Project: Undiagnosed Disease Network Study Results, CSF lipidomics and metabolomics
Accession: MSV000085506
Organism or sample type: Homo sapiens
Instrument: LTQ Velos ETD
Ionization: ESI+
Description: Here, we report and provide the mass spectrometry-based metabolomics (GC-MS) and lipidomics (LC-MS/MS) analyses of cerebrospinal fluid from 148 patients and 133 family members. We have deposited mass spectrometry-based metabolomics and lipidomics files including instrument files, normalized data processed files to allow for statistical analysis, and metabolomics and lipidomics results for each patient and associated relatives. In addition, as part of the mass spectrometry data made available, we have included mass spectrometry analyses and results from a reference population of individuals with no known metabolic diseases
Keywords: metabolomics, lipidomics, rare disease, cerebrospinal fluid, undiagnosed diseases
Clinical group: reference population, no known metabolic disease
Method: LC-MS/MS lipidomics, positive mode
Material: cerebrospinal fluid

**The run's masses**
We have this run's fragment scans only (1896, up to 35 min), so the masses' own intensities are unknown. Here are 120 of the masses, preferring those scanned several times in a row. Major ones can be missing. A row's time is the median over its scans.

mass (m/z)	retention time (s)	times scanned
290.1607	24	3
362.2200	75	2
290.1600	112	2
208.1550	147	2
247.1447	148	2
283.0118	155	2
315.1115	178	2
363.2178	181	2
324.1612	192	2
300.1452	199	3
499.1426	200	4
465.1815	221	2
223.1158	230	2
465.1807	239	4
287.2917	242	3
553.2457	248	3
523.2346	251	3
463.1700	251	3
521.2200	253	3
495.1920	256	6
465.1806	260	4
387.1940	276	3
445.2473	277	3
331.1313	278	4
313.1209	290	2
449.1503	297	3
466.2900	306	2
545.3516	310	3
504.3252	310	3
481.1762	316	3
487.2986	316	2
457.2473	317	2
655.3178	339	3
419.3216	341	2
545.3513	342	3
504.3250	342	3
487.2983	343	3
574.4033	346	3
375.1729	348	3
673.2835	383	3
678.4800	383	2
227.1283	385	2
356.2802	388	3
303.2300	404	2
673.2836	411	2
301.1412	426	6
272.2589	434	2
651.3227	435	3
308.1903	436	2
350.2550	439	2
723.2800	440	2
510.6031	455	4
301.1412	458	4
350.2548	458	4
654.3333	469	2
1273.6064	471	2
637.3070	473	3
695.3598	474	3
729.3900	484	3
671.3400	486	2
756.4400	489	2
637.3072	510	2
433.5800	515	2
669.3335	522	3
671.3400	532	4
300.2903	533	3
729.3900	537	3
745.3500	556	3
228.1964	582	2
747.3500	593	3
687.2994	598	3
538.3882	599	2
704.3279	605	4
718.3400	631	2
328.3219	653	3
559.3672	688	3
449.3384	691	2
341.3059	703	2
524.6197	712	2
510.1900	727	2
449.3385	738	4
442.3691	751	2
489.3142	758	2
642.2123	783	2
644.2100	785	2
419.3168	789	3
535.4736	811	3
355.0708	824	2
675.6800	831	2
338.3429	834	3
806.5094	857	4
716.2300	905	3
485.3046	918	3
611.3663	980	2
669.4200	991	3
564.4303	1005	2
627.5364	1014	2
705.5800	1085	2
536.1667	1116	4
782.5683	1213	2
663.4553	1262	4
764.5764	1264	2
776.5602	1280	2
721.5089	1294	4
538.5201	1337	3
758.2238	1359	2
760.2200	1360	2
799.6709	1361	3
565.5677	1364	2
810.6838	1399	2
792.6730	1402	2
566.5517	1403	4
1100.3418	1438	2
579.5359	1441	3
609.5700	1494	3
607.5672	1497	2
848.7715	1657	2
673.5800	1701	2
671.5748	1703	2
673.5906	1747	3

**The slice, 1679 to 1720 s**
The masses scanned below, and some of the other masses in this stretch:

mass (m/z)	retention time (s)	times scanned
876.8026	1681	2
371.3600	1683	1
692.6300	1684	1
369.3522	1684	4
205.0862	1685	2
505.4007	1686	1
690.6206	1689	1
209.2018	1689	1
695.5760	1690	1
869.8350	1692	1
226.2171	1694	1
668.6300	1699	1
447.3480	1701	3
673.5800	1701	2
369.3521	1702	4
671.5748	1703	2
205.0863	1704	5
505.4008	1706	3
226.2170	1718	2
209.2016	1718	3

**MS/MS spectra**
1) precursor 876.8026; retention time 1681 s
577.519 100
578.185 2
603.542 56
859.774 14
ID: Likely formula C55H102O6 ([M+NH4]+, ion C55H106NO6+). Class: Glycerolipids.
Peaks:
- 577.519 C37H69O4+
- 859.774 C55H103O6+ (NH3 lost)

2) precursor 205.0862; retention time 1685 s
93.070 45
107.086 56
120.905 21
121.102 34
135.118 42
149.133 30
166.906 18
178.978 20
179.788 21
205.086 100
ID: Composition C12H13O3+; not identified further.

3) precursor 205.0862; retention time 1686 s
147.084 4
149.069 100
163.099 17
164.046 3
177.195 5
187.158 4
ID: Composition C12H13O3+; not identified further. A better scan would help confirm this. Much of the strong signal is not assigned to this ion.

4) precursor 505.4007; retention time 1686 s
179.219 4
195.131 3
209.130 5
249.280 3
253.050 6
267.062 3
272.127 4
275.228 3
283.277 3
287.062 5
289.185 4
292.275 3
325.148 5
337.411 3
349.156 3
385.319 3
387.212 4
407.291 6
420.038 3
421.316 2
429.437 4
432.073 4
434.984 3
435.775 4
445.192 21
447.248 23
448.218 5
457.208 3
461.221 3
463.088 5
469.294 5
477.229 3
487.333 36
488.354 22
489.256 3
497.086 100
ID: Composition C30H53N2O4+; not identified further. A better scan would help confirm this. Much of the strong signal is not assigned to this ion.

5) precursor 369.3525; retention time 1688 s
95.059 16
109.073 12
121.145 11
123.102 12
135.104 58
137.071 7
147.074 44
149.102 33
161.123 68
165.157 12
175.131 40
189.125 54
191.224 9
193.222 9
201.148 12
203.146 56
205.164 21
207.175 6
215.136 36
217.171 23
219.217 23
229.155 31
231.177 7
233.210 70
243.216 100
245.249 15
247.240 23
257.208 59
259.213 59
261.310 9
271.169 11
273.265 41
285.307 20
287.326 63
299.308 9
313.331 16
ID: Ion formula probably C27H45+. A better scan would help confirm this. Much of the strong signal is not assigned to this ion.

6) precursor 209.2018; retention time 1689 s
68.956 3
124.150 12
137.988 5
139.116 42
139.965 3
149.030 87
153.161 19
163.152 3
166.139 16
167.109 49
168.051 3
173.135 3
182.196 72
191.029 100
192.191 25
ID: Composition C13H25N2+; not identified further. A better scan would help confirm this. Much of the strong signal is not assigned to this ion.

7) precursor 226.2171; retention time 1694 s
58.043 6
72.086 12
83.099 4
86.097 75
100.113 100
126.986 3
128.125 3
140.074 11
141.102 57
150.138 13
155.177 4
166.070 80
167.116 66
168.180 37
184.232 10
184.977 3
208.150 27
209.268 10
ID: Likely formula C14H27NO ([M+H]+, ion C14H28NO+). Much of the strong signal is not assigned to this ion.

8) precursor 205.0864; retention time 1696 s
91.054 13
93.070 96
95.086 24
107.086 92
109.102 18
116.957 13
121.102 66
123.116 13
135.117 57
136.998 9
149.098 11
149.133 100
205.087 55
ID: Composition C12H13O3+; not identified further.
Peaks:
- 91.054 C7H7+
- 93.070 C7H9+
- 107.086 C8H11+ (C4H2O3 lost)
- 121.102 C9H13+ (C3O3 lost)
- 205.087 C12H13O3+ (precursor)

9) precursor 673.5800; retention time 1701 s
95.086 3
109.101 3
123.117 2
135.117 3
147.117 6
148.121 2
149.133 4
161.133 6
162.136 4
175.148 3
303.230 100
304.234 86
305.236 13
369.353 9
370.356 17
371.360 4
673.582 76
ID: Small ions: 161.133 C12H17+, 147.117 C11H15+. No formula scored well. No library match.

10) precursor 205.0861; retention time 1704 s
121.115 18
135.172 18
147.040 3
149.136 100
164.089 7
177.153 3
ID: Composition C12H13O3+; not identified further. A better scan would help confirm this. Much of the strong signal is not assigned to this ion.

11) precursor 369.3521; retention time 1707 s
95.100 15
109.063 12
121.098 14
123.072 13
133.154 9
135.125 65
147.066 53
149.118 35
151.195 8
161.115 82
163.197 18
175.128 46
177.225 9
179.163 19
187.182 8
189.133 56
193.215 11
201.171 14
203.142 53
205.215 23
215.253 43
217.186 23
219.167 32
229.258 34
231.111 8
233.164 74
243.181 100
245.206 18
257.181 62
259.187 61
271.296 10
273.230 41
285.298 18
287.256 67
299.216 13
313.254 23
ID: Composition C27H45+; not identified further. A better scan would help confirm this. Much of the strong signal is not assigned to this ion.

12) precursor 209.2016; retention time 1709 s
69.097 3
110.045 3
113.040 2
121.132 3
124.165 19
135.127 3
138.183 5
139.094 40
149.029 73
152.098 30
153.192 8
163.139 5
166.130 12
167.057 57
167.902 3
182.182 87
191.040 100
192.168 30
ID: Composition C13H25N2+; not identified further. A better scan would help confirm this. Much of the strong signal is not assigned to this ion.

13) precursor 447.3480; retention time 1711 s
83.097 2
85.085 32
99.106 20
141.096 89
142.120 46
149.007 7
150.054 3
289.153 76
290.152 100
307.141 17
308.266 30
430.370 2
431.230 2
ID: Ion formula probably C28H47O4+. Much of the strong signal is not assigned to this ion.

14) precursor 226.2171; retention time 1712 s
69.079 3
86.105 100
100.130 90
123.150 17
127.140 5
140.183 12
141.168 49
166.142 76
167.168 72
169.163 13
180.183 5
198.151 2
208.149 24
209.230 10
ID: Ion formula probably C14H28NO+. A better scan would help confirm this. Much of the strong signal is not assigned to this ion.

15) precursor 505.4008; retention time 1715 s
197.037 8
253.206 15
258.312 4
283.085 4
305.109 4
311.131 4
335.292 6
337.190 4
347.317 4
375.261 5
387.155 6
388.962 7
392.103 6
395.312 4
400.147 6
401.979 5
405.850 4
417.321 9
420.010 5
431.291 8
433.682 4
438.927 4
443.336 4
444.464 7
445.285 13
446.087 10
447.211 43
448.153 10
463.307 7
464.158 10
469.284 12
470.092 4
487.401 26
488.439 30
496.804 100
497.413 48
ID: Ion formula probably C30H53N2O4+. A better scan would help confirm this.

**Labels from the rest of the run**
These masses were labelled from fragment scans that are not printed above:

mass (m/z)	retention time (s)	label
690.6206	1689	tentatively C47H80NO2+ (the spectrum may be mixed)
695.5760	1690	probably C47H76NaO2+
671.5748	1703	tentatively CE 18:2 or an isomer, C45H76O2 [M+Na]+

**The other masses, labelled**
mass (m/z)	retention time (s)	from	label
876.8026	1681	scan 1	probably C55H102O6 [M+NH4]+
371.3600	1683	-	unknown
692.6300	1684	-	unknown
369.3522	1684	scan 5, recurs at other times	tentatively C27H45+ (the spectrum may be mixed) (perhaps background, or a peak's tail)
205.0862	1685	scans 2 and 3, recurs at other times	probably C12H13O3+ (perhaps background, or a peak's tail)
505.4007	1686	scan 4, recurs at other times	probably C30H53N2O4+ (the spectrum may be mixed) (perhaps background, or a peak's tail)
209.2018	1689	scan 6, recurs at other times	probably C13H25N2+ (the spectrum may be mixed) (perhaps background, or a peak's tail)
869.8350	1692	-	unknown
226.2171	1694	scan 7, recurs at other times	probably C14H27NO [M+H]+ (the spectrum may be mixed) (perhaps background, or a peak's tail)
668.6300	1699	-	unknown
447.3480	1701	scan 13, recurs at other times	tentatively C28H47O4+ (the spectrum may be mixed) (perhaps background, or a peak's tail)
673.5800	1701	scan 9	unknown
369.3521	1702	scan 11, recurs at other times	probably C27H45+ (the spectrum may be mixed) (perhaps background, or a peak's tail)
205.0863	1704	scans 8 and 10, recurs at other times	C12H13O3+ (perhaps background, or a peak's tail)
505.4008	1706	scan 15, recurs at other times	tentatively C30H53N2O4+ (perhaps background, or a peak's tail)
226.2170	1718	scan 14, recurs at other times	tentatively C14H28NO+ (the spectrum may be mixed) (perhaps background, or a peak's tail)
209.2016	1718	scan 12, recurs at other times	probably C13H25N2+ (the spectrum may be mixed) (perhaps background, or a peak's tail)